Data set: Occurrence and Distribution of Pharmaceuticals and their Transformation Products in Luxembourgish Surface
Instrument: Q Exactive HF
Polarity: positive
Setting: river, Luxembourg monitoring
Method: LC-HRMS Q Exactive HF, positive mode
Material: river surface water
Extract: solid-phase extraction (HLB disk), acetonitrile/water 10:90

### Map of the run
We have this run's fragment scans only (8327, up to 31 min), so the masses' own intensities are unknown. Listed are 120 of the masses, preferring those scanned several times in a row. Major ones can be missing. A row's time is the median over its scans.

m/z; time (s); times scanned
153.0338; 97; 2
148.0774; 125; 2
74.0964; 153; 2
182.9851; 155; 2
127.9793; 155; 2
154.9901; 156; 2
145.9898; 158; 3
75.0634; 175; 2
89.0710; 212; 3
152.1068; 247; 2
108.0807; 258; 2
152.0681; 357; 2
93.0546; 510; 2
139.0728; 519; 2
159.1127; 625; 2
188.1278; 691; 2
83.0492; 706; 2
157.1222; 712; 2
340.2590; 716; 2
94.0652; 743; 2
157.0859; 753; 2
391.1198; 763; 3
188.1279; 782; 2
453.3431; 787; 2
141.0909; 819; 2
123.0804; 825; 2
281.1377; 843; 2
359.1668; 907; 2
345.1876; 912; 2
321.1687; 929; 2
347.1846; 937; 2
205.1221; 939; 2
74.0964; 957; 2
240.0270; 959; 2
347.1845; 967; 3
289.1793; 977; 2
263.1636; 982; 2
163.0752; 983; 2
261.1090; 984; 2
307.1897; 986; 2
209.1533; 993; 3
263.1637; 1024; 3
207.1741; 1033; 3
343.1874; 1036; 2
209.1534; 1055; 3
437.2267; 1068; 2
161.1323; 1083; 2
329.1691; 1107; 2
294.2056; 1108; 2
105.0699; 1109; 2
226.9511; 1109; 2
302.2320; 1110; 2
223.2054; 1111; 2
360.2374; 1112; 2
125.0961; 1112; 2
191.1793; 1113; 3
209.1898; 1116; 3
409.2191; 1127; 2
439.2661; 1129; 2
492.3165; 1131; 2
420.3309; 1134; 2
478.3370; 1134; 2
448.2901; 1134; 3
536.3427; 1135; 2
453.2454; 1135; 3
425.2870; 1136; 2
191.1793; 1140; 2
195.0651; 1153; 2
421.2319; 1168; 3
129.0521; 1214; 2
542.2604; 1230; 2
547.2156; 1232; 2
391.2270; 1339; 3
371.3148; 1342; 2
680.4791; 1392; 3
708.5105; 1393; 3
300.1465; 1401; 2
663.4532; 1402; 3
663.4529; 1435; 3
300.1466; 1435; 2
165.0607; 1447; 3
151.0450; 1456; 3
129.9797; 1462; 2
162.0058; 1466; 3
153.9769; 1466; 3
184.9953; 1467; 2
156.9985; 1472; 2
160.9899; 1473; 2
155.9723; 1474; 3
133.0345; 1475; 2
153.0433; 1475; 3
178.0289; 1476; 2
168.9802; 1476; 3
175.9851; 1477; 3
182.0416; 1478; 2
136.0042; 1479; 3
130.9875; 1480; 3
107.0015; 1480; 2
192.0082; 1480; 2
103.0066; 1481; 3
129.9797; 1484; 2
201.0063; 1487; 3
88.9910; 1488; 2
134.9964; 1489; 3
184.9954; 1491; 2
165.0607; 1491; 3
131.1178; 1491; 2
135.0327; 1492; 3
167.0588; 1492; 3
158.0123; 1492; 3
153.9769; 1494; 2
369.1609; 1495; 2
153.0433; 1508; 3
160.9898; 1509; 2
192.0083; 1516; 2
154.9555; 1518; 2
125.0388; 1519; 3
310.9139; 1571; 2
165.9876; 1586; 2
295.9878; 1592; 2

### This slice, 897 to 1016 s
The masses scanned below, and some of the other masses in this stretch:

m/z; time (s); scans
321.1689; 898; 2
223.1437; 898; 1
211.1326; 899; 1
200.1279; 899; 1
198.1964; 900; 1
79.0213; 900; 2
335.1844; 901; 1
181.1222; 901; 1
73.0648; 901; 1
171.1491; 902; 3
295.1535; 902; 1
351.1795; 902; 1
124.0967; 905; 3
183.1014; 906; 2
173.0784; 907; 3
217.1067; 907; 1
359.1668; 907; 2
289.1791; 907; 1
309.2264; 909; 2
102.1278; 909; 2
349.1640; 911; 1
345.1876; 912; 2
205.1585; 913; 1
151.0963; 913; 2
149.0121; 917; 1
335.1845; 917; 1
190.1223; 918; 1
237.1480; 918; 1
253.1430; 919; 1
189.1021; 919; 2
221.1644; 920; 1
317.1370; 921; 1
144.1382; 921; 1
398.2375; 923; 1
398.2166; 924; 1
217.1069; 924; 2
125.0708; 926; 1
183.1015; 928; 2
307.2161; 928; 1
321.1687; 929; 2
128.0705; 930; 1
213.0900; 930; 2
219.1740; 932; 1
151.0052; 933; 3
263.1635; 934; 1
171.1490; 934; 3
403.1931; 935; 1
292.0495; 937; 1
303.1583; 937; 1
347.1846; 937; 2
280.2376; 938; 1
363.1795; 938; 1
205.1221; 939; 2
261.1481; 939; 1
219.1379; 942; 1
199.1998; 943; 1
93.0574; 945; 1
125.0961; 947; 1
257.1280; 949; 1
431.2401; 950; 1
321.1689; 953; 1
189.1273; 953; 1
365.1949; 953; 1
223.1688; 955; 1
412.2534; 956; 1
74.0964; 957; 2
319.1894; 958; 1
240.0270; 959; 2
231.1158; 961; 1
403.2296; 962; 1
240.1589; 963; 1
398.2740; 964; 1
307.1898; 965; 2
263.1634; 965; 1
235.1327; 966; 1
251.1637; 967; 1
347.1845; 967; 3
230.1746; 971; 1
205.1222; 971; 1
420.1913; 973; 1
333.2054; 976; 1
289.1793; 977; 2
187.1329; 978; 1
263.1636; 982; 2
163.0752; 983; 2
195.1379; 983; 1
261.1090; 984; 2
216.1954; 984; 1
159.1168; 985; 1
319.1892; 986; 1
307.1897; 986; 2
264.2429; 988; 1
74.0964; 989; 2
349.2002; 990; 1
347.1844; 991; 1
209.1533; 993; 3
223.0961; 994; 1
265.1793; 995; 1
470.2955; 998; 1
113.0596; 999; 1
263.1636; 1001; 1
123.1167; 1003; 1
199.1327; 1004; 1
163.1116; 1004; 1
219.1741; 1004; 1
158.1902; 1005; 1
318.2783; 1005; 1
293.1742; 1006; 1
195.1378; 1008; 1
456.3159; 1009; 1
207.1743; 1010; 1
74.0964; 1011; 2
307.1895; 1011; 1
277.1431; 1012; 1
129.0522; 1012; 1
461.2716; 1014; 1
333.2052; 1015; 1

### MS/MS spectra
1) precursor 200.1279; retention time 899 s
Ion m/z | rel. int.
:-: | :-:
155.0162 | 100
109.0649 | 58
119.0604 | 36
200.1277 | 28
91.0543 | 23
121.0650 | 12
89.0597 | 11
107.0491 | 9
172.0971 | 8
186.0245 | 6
Best ion formula, uncertain: C10H18NO3+.

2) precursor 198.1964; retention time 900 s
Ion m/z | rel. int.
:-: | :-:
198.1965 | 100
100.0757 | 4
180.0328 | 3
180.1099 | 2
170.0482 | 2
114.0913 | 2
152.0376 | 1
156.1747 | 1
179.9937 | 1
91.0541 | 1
Fragments with one fitting formula: 156.1747 C10H22N+.

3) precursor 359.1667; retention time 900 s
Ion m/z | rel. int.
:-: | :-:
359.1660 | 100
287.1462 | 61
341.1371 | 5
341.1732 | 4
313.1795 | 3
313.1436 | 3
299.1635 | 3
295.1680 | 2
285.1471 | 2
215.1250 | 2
Formula candidates: C21H27O3S+, score 0.10.

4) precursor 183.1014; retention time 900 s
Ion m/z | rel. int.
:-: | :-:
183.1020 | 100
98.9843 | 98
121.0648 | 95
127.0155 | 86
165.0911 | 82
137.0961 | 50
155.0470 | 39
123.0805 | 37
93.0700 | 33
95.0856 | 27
C10H15O3+; most likely C10H14O3 as [M+H]+. No structure assigned. Estimated probability 0.81.
Fragment ions: m/z 93.0700 C7H9+ loss of C3H6O3 | m/z 95.0856 C7H11+ loss of C3H4O3 | m/z 121.0648 C8H9O+ loss of C2H6O2 | m/z 123.0805 C8H11O+ loss of C2H4O2 | m/z 137.0961 C9H13O+ loss of CH2O2 | m/z 165.0911 C10H13O2+ loss of H2O | m/z 183.1020 precursor

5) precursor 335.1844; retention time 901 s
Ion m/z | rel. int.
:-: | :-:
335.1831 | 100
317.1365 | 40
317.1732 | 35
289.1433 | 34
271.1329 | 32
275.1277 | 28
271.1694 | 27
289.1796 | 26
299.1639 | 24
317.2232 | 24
Mass differences fit H2O to 317.1732, CH2O2 to 289.1796, C2H6O to 289.1433, CH2O2 + H2O to 271.1694.

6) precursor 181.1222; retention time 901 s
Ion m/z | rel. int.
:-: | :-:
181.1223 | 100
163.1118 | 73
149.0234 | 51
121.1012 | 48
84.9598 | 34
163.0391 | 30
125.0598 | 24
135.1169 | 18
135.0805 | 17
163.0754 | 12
C11H17O2+; most likely C11H16O2 as [M+H]+. No structure assigned. Estimated probability 0.75.
Fragment ions: m/z 121.1012 C9H13+ loss of C2H4O2 | m/z 125.0598 C7H9O2+ loss of C4H8 | m/z 135.0805 C9H11O+ loss of C2H6O | m/z 135.1169 C10H15+ loss of CH2O2 | m/z 163.1118 C11H15O+ loss of H2O | m/z 181.1223 precursor
Structure candidates for C11H16O2 [M+H]+, most likely first: Dihydroactinidiolide, CC1(C)CCCC2(C)OC(=O)C=C12: 0.23 | not listed: 0.77

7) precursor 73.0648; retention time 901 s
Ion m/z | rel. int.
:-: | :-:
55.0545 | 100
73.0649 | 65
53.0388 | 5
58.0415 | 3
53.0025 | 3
C4H9O+; most likely C4H8O as [M+H]+. No structure assigned. Estimated probability 0.95.
Fragment ions: m/z 55.0545 C4H7+ loss of H2O | m/z 73.0649 precursor
Structure candidates for C4H8O [M+H]+, most likely first: Butanone, CCC(C)=O: 0.47 | 2-methylpropanal, CC(C)C=O: 0.11 | not listed: 0.42

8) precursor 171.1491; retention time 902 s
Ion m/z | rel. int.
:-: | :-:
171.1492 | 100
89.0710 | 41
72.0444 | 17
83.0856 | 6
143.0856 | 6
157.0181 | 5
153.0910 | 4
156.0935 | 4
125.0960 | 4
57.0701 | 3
C9H19N2O+; most likely C9H18N2O as [M+H]+. No structure assigned. A better scan would help confirm this. Estimated probability 0.92.
Fragment ions: m/z 57.0701 C4H9+ loss of C5H10N2O | m/z 72.0444 C3H6NO+ loss of C6H13N | m/z 83.0856 C6H11+ loss of C3H8N2O | m/z 89.0710 C3H9N2O+ loss of C6H10 | m/z 125.0960 C8H13O+ loss of CH6N2 | m/z 171.1492 precursor
Structure candidates for C9H18N2O [M+H]+, most likely first: 3-Cyclohexyl-1,1-dimethylurea, CN(C)C(=O)NC1CCCCC1: 0.29 | not listed: 0.71

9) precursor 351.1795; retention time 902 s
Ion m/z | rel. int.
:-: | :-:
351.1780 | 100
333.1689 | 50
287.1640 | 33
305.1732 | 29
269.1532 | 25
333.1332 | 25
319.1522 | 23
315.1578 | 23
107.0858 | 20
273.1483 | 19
Mass differences fit H2O to 333.1689, 2 H2O to 315.1578, CH2O2 to 305.1732, CH2O2 + H2O to 287.1640. Fragments with one fitting formula: 107.0858 C8H11+.

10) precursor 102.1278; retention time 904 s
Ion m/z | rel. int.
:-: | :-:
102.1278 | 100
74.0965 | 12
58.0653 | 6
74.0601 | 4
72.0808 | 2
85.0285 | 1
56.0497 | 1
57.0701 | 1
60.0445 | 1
Likely Triethylamine, CCN(CC)CC (C6H15N, [M+H]+). Estimated probability 0.75. Class: Organonitrogen compounds.
Fragment ions: m/z 57.0701 C4H9+ loss of C2H7N | m/z 58.0653 C3H8N+ loss of C3H8 | m/z 72.0808 C4H10N+ loss of C2H6 | m/z 74.0965 C4H12N+ loss of C2H4 | m/z 102.1278 precursor
Structure candidates for C6H15N [M+H]+, most likely first: Triethylamine, CCN(CC)CC: 0.75 | not listed: 0.25

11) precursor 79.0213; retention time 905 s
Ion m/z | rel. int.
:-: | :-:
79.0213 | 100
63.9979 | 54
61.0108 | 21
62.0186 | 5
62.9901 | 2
Best structure, with high confidence: Dimethyl sulfoxide, C[S+](C)[O-] (C2H6OS, [M+H]+). Estimated probability 0.90.
Fragment ions: m/z 61.0108 C2H5S+ loss of H2O | m/z 79.0213 precursor
Structure candidates for C2H6OS [M+H]+, most likely first: Dimethyl sulfoxide, C[S+](C)[O-]: 0.90 | not listed: 0.10

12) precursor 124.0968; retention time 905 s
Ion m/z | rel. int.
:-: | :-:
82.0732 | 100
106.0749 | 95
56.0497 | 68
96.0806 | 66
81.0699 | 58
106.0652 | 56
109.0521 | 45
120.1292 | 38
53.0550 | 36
Best ion formula, uncertain: C4H14NO3+. A better scan would help confirm this.

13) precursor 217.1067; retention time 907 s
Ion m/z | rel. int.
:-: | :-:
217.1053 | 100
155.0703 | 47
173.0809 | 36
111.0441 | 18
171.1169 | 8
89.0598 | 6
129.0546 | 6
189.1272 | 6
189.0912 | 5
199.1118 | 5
Formula candidates: C10H17O5+, score 0.79. The first would be C10H16O5 as [M+H]+. Under C10H17O5+: fragments: 173.0809 C8H13O4+, 155.0703 C8H11O3+, 129.0546 C6H9O3+, 111.0441 C6H7O2+, 89.0598 C4H9O2+.

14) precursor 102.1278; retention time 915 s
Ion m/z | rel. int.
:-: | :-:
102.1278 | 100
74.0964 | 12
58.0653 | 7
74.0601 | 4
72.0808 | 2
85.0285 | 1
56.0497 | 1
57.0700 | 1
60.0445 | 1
Likely Triethylamine, CCN(CC)CC (C6H15N, [M+H]+). Estimated probability 0.75. Class: Organonitrogen compounds.
Fragment ions: m/z 57.0700 C4H9+ loss of C2H7N | m/z 58.0653 C3H8N+ loss of C3H8 | m/z 72.0808 C4H10N+ loss of C2H6 | m/z 74.0964 C4H12N+ loss of C2H4 | m/z 102.1278 precursor
Structure candidates for C6H15N [M+H]+, most likely first: Triethylamine, CCN(CC)CC: 0.75 | not listed: 0.25

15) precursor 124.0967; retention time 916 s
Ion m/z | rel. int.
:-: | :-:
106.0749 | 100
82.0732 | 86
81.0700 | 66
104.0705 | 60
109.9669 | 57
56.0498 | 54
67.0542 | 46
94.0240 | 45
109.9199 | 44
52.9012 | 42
Best ion formula, uncertain: C4H14NO3+. A better scan would help confirm this.

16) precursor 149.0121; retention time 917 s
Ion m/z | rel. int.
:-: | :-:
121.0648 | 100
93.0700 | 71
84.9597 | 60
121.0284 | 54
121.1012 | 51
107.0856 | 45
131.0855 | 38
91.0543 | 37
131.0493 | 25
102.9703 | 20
Mass differences fit C2H6O to 102.9703.

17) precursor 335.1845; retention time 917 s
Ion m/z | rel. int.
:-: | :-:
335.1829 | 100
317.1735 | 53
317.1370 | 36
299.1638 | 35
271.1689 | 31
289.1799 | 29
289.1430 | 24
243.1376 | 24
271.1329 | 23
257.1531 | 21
Mass differences fit H2O to 317.1735, 2 H2O to 299.1638, CH2O2 to 289.1799, CH2O2 + H2O to 271.1689.

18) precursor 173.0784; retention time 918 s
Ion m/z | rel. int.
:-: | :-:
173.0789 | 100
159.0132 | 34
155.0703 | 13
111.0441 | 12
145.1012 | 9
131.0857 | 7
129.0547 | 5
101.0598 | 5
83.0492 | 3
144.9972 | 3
Fragments with one fitting formula: 129.0547 C6H9O3+, 101.0598 C5H9O2+.

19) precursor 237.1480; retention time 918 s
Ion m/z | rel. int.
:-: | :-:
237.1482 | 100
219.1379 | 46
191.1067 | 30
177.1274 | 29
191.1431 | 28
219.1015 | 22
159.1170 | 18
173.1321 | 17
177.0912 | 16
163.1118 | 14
C14H21O3+; most likely C14H20O3 as [M+H]+. No structure assigned. Estimated probability 0.76.
Fragment ions: m/z 159.1170 C12H15+ loss of C2H6O3 | m/z 163.1118 C11H15O+ loss of C3H6O2 | m/z 173.1321 C13H17+ loss of CH2O2 + H2O | m/z 177.0912 C11H13O2+ loss of C3H8O | m/z 177.1274 C12H17O+ loss of C2H4O2 | m/z 191.1067 C12H15O2+ loss of C2H6O | m/z 191.1431 C13H19O+ loss of CH2O2 | m/z 219.1379 C14H19O2+ loss of H2O | m/z 237.1482 precursor

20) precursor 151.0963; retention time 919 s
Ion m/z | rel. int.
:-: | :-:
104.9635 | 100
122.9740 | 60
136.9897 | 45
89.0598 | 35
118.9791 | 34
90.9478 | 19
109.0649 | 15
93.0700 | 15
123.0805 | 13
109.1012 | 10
C6H15O4+; most likely C6H14O4 as [M+H]+. No structure assigned. Much of the strong signal is not assigned to this ion.

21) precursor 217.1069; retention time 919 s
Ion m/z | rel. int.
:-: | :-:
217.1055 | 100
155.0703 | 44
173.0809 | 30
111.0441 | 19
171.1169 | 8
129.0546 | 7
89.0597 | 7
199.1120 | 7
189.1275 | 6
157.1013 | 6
Formula candidates: C10H17O5+, score 0.83. The first would be C10H16O5 as [M+H]+. Under C10H17O5+: fragment formulas: 173.0809 C8H13O4+, 155.0703 C8H11O3+, 129.0546 C6H9O3+, 111.0441 C6H7O2+, 89.0597 C4H9O2+.

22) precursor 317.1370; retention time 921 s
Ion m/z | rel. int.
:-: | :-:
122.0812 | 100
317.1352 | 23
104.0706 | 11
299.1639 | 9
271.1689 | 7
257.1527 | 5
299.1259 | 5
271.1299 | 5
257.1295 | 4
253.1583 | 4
Best ion formula, uncertain: C16H22NaO5+. Another ion of the same compound would help confirm this. Much of the strong signal is not assigned to this ion.

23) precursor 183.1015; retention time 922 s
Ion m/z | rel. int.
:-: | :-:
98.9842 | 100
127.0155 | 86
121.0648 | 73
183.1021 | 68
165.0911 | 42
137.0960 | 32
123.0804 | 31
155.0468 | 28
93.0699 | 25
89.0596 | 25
C10H15O3+; most likely C10H14O3 as [M+H]+. No structure assigned. Estimated probability 0.81.
Fragment ions: m/z 89.0596 C4H9O2+ loss of C6H6O | m/z 93.0699 C7H9+ loss of C3H6O3 | m/z 121.0648 C8H9O+ loss of C2H6O2 | m/z 123.0804 C8H11O+ loss of C2H4O2 | m/z 137.0960 C9H13O+ loss of CH2O2 | m/z 165.0911 C10H13O2+ loss of H2O | m/z 183.1021 precursor

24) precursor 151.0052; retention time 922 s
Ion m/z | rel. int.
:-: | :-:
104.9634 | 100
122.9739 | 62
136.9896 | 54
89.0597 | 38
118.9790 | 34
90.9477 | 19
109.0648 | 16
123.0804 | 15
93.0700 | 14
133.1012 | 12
Likely inorganic or metal-containing ion. Estimated probability 0.80.

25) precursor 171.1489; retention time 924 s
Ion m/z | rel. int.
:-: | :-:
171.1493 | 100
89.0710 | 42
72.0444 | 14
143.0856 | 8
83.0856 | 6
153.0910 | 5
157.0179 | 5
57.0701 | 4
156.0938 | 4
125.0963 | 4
Tentatively 3-Cyclohexyl-1,1-dimethylurea, CN(C)C(=O)NC1CCCCC1 or a related isomer (C9H18N2O, [M+H]+). Estimated probability 0.52.
Fragment ions: m/z 57.0701 C4H9+ loss of C5H10N2O | m/z 72.0444 C3H6NO+ loss of C6H13N | m/z 83.0856 C6H11+ loss of C3H8N2O | m/z 89.0710 C3H9N2O+ loss of C6H10 | m/z 125.0963 C8H13O+ loss of CH6N2 | m/z 171.1493 precursor
Structure candidates for C9H18N2O [M+H]+, most likely first: 3-Cyclohexyl-1,1-dimethylurea, CN(C)C(=O)NC1CCCCC1: 0.32 | not listed: 0.68

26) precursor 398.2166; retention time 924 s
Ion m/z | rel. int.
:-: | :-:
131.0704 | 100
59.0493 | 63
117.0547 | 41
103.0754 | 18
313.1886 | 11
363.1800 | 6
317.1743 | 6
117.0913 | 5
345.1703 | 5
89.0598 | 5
Formula candidates: C20H32NO7+, score 0.53. The first would be C20H28O7 as [M+NH4]+. Under C20H32NO7+: fragments: 363.1800 C20H27O6+, 345.1703 C20H25O5+, 317.1743 C19H25O4+, 131.0704 C6H11O3+, 117.0913 C6H13O2+, 117.0547 C5H9O3+, 103.0754 C5H11O2+, 89.0598 C4H9O2+, 59.0493 C3H7O+.

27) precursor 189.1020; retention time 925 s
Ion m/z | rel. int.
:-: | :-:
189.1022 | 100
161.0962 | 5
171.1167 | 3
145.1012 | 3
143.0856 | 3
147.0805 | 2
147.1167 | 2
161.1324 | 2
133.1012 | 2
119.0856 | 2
Best ion formula, uncertain: C11H13N2O+.

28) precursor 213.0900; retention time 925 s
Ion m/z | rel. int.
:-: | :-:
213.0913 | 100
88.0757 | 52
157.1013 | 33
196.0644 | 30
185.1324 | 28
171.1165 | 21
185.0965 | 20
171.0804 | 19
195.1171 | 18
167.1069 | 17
Best ion formula, uncertain: C14H13O2+. A better scan would help confirm this.

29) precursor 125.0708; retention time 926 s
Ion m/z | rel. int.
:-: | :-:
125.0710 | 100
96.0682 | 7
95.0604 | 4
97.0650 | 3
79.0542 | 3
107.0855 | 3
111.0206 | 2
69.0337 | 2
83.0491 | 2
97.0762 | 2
C6H9N2O+; most likely C6H8N2O as [M+H]+. No structure assigned. Estimated probability 0.84.
Fragment ions: m/z 69.0337 C4H5O+ loss of C2H4N2 | m/z 83.0491 C5H7O+ loss of CH2N2 | m/z 95.0604 C5H7N2+ loss of CH2O | m/z 97.0762 C5H9N2+ loss of CO | m/z 125.0710 precursor
Structure candidates for C6H8N2O [M+H]+, most likely first: Cn1cnc(CC=O)c1: 0.23 | 2-(3-methylimidazol-4-yl)acetaldehyde, Cn1cncc1CC=O: 0.07 | not listed: 0.70

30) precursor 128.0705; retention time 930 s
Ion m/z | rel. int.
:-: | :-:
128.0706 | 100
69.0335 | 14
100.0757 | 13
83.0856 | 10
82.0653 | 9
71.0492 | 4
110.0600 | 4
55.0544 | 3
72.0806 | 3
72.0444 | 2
Mass differences fit H2O to 110.0600, CO to 100.0757, CH2O2 to 82.0653. Fragments with one fitting formula: 110.0600 C6H8NO+, 100.0757 C5H10NO+, 82.0653 C5H8N+, 72.0806 C4H10N+, 72.0444 C3H6NO+, 71.0492 C4H7O+, 69.0335 C4H5O+, 55.0544 C4H7+.

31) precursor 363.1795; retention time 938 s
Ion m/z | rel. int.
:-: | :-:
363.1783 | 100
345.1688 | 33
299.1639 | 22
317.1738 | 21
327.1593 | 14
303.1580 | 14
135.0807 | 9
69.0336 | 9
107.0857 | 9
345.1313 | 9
C20H27O6+; most likely C20H26O6 as [M+H]+. No structure assigned. Estimated probability 0.84.
Fragment ions: m/z 69.0336 C4H5O+ | m/z 107.0857 C8H11+ | m/z 135.0807 C9H11O+ | m/z 299.1639 C19H23O3+ loss of CH2O2 + H2O | m/z 317.1738 C19H25O4+ loss of CH2O2 | m/z 327.1593 C20H23O4+ loss of 2 H2O | m/z 345.1688 C20H25O5+ loss of H2O | m/z 363.1783 precursor

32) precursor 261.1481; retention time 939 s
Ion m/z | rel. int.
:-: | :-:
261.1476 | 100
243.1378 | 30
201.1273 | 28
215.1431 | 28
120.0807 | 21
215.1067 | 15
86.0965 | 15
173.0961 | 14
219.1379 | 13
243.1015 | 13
Mass differences fit H2O to 243.1378, CH2O2 to 215.1431, C2H6O to 215.1067, C2H4O2 to 201.1273. Fragments with one fitting formula: 86.0965 C5H12N+. Commonly read as 86.0965 (leucine or isoleucine immonium), though other structures fit.

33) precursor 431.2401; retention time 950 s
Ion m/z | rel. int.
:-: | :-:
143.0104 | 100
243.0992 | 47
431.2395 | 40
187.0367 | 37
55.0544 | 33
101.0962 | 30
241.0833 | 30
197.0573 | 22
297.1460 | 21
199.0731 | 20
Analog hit: a known compound | CCCCOCCOP(=O)(OCCOCCCC)OCCOCCC(C)O | [M+H]+ | delta +15.9949 | +O. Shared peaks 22, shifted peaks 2. Formula C18H39O9P, [M+H]+. The scaffold is a hypothesis.
Fragment ions: m/z 55.0544 C4H7+ | m/z 101.0962 C6H13O+ | m/z 143.0104 C2H8O5P+ | m/z 187.0367 C4H12O6P+ | m/z 197.0573 C6H14O5P+ | m/z 199.0731 C6H16O5P+ | m/z 241.0833 C8H18O6P+ loss of C10H22O3 | m/z 243.0992 C8H20O6P+ loss of C10H20O3 | m/z 297.1460 C12H26O6P+ loss of C6H14O3 | m/z 431.2395 precursor

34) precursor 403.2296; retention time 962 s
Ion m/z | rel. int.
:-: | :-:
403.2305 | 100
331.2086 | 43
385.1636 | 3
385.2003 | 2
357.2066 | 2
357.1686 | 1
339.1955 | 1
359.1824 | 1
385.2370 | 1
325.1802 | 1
C18H36NaO8+; most likely C18H36O8 as [M+Na]+. No structure assigned. Estimated probability 0.92. Class: Carboxylic acids and derivatives.
Fragment ions: m/z 331.2086 C15H32NaO6+ loss of C3H4O2 | m/z 403.2305 precursor
Structure candidates for C18H36O8 [M+Na]+, most likely first: CCC(C)COCCOCCOCCOCCOCCOCCC(=O)O: 0.27 | CCCCCOCCOCCOCCOCCOCCOCCC(=O)O: 0.22 | CC(O)COC(C)COC(C)COC(C)COC(C)COCCC(=O)O: 0.05 | not listed: 0.46

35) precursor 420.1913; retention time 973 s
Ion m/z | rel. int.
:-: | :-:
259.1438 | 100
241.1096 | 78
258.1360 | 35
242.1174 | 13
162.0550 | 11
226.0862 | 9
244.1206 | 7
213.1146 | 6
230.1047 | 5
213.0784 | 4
Best ion formula, uncertain: C24H26N3O4+. Estimated probability 0.54.
Fragment ions: m/z 162.0550 C9H8NO2+ | m/z 226.0862 C14H12NO2+ loss of C10H14N2O2 | m/z 241.1096 C15H15NO2+• | m/z 242.1174 C15H16NO2+ loss of C9H10N2O2 | m/z 258.1360 C15H18N2O2+• | m/z 259.1438 C15H19N2O2+ loss of C9H7NO2

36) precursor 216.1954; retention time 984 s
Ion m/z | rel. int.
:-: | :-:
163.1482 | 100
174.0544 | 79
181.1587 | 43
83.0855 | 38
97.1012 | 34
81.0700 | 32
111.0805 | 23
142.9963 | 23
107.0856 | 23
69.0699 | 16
The ion is C12H26NO2+. Estimated probability 1.00.
Fragment ions: m/z 69.0699 C5H9+ loss of C7H17NO2 | m/z 81.0700 C6H9+ | m/z 83.0855 C6H11+ loss of C6H15NO2 | m/z 97.1012 C7H13+ loss of C5H13NO2 | m/z 107.0856 C8H11+ | m/z 111.0805 C7H11O+ | m/z 163.1482 C12H19+ loss of 2 H2O + NH3 | m/z 181.1587 C12H21O+ loss of H2O + NH3
Structure candidates for C12H25NO2 [M+H]+, most likely first: 12-hydroxydodecanamide, NC(=O)CCCCCCCCCCCO: 0.14 | 3-hydroxydodecanamide, CCCCCCCCCC(O)CC(N)=O: 0.07 | not listed: 0.79

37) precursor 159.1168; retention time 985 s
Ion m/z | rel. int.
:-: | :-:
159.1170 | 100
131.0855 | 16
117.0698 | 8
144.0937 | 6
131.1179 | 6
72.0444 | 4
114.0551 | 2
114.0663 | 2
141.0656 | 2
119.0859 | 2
The ion is C12H15+. A better scan would help confirm this. Estimated probability 0.98.
Fragment ions: m/z 117.0698 C9H9+ loss of C3H6 | m/z 119.0859 C9H11+ loss of C3H4 | m/z 131.0855 C10H11+ loss of C2H4 | m/z 144.0937 C11H12+• | m/z 159.1170 precursor

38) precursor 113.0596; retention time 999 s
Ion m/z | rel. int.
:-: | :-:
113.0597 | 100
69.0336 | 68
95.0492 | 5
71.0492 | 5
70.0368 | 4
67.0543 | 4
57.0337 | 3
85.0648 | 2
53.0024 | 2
The ion is C6H9O2+. Estimated probability 1.00.
Fragment ions: m/z 57.0337 C3H5O+ loss of C3H4O | m/z 67.0543 C5H7+ loss of CH2O2 | m/z 69.0336 C4H5O+ loss of C2H4O | m/z 71.0492 C4H7O+ loss of C2H2O | m/z 95.0492 C6H7O+ loss of H2O | m/z 113.0597 precursor

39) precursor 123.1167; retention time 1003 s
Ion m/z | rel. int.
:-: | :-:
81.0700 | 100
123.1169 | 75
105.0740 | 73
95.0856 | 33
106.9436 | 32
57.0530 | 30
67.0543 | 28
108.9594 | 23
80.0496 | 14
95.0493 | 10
The ion is C9H15+.

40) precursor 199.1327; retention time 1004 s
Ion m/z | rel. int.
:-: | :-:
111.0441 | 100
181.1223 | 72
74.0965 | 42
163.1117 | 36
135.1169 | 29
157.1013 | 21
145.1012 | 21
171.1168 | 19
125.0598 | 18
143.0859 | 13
C11H19O3+; most likely C11H18O3 as [M+H]+. No structure assigned. Estimated probability 0.94.
Fragment ions: m/z 111.0441 C6H7O2+ loss of C5H12O | m/z 125.0598 C7H9O2+ loss of C4H10O | m/z 135.1169 C10H15+ loss of CH2O2 + H2O | m/z 145.1012 C11H13+ loss of 3 H2O | m/z 163.1117 C11H15O+ loss of 2 H2O | m/z 181.1223 C11H17O2+ loss of H2O

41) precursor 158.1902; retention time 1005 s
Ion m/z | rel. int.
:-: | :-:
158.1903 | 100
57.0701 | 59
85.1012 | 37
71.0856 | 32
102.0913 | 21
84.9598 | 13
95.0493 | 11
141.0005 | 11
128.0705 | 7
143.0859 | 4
The ion is C10H24N+. Estimated probability 1.00. Class: Organonitrogen compounds.
Fragment ions: m/z 57.0701 C4H9+ loss of C6H15N | m/z 71.0856 C5H11+ loss of C5H13N | m/z 85.1012 C6H13+ loss of C4H11N | m/z 158.1903 precursor

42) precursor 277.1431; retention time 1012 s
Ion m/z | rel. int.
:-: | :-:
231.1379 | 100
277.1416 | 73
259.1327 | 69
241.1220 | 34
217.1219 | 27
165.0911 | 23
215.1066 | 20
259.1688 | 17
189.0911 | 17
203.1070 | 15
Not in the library, but it fragments like a known compound (CC(C(=O)O)=C1CCC2(C)CCC(=O)C(C)C2C1=O) offset by +12.0000 = +C. (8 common, 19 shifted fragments) That gives C16H20O4 ([M+H]+). The link is tentative.
Fragment ions: m/z 189.0911 C12H13O2+ loss of C4H8O2 | m/z 203.1070 C13H15O2+ loss of C3H6O2 | m/z 217.1219 C14H17O2+ loss of C2H4O2 | m/z 231.1379 C15H19O2+ loss of CH2O2 | m/z 241.1220 C16H17O2+ loss of 2 H2O | m/z 259.1327 C16H19O3+ loss of H2O | m/z 277.1416 precursor

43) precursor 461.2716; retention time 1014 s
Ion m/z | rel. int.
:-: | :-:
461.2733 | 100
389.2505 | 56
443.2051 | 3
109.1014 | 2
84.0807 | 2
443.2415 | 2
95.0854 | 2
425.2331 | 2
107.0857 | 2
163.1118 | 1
C21H42NaO9+; most likely C21H42O9 as [M+Na]+. No structure assigned. Estimated probability 0.92.
Fragment ions: m/z 109.1014 C8H13+ | m/z 389.2505 C18H38NaO7+ loss of C3H4O2 | m/z 461.2733 precursor
Structure candidates for C21H42O9 [M+Na]+, most likely first: CCCCCCOCCOCCOCCOCCOCCOCCOCCC(=O)O: 0.45 | not listed: 0.55

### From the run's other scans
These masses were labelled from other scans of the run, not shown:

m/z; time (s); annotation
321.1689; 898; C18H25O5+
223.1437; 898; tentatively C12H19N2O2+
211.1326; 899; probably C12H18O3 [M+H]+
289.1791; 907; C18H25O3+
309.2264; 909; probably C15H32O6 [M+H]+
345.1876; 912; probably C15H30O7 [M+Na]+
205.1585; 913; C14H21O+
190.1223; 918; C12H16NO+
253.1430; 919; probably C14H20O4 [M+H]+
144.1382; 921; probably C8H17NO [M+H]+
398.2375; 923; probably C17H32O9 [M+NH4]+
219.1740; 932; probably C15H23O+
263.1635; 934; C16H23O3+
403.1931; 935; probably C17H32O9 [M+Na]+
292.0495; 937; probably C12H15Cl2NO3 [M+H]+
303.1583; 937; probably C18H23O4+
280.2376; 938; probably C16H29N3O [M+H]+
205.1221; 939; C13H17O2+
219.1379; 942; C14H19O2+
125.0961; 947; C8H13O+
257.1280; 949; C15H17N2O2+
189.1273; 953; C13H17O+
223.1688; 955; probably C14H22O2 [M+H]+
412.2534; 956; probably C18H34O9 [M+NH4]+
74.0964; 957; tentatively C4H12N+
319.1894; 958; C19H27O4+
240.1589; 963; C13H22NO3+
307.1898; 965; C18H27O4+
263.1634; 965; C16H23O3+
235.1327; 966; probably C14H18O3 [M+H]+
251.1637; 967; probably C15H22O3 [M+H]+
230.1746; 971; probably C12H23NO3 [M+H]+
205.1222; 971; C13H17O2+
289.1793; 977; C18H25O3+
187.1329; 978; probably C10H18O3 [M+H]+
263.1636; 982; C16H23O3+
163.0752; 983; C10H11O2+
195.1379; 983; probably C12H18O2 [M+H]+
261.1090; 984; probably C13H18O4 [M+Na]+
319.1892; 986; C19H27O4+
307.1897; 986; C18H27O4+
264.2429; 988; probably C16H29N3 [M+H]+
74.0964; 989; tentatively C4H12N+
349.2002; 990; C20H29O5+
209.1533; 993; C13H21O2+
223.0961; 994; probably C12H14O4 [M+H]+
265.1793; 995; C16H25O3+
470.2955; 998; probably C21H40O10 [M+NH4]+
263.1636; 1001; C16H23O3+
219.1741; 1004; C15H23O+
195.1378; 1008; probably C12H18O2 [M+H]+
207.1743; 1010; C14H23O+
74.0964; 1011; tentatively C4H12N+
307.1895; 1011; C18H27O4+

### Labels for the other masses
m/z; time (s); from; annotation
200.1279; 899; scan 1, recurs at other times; tentatively C10H18NO3+ (perhaps background, or a peak's tail)
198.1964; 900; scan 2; unlabelled
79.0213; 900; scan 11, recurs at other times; Dimethyl sulfoxide, C2H6OS [M+H]+, usually a lab contaminant (perhaps background, or a peak's tail)
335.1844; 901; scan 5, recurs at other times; unlabelled (perhaps background, or a peak's tail)
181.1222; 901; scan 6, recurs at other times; probably C11H16O2 [M+H]+ (perhaps background, or a peak's tail)
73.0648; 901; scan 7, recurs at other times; probably C4H8O [M+H]+ (perhaps background, or a peak's tail)
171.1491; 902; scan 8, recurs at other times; probably C9H18N2O [M+H]+ (perhaps background, or a peak's tail)
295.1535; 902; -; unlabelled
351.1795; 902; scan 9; unlabelled
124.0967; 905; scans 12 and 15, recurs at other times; tentatively C4H14NO3+ (perhaps background, or a peak's tail)
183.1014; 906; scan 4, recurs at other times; probably C10H14O3 [M+H]+ (perhaps background, or a peak's tail)
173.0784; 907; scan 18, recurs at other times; unlabelled (perhaps background, or a peak's tail)
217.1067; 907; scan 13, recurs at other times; unlabelled (perhaps background, or a peak's tail)
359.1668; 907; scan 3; unlabelled
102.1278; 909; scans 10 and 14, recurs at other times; likely Triethylamine, C6H15N [M+H]+, usually a lab contaminant (perhaps background, or a peak's tail)
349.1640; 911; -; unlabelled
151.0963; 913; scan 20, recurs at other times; probably C6H14O4 [M+H]+ (the spectrum may be mixed) (perhaps background, or a peak's tail)
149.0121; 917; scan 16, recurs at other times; unlabelled (perhaps background, or a peak's tail)
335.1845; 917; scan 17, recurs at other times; unlabelled (perhaps background, or a peak's tail)
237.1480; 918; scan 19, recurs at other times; probably C14H20O3 [M+H]+ (perhaps background, or a peak's tail)
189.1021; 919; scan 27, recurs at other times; tentatively C11H13N2O+ (perhaps background, or a peak's tail)
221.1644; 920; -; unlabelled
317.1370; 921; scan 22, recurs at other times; tentatively C16H22NaO5+ (the spectrum may be mixed) (perhaps background, or a peak's tail)
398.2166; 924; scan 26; unlabelled
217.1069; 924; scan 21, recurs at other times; unlabelled (perhaps background, or a peak's tail)
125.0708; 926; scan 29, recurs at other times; probably C6H8N2O [M+H]+ (perhaps background, or a peak's tail)
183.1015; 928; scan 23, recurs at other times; probably C10H14O3 [M+H]+ (perhaps background, or a peak's tail)
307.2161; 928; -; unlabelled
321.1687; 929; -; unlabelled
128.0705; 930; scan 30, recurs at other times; unlabelled (perhaps background, or a peak's tail)
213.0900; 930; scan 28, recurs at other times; tentatively C14H13O2+ (perhaps background, or a peak's tail)
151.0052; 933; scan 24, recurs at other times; probably an inorganic or metal-containing ion (perhaps background, or a peak's tail)
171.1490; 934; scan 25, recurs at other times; tentatively 3-Cyclohexyl-1,1-dimethylurea or an isomer, C9H18N2O [M+H]+ (perhaps background, or a peak's tail)
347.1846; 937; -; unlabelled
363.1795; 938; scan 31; probably C20H26O6 [M+H]+
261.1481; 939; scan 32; unlabelled
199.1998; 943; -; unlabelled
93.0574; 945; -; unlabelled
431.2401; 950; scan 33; probably C18H39O9P [M+H]+
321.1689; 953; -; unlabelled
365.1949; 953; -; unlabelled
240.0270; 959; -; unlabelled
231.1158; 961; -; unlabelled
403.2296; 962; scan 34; probably C18H36O8 [M+Na]+
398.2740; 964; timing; probably [M+NH4]+ of the molecule that gives 403.2296 (C18H36O8)
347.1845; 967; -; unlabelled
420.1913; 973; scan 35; tentatively C24H26N3O4+
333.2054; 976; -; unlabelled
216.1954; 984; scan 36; C12H26NO2+
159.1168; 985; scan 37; probably C12H15+
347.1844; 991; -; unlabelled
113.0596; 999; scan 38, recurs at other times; C6H9O2+ (perhaps background, or a peak's tail)
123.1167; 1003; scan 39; probably C9H15+
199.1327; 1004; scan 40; probably C11H18O3 [M+H]+
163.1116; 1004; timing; probably [M+H-2H2O]+ of the molecule that gives 199.1327 (C11H18O3)
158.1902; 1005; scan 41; C10H24N+
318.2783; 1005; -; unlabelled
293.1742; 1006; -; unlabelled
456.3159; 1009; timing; probably [M+NH4]+ of the molecule that gives 461.2716 (C21H42O9)
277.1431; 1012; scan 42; probably C16H20O4 [M+H]+
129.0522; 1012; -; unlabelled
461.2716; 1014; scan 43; probably C21H42O9 [M+Na]+
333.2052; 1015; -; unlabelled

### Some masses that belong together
- At 962 s, 2 masses probably come from one molecule, C18H36O8: 403.2296 [M+Na]+ and 398.2740 [M+NH4]+.
- At 1004 s, 2 masses probably come from one molecule, C11H18O3: 199.1327 [M+H]+ and 163.1116 [M+H-2H2O]+.
- At 1014 s, 2 masses probably come from one molecule, C21H42O9: 461.2716 [M+Na]+ and 456.3159 [M+NH4]+.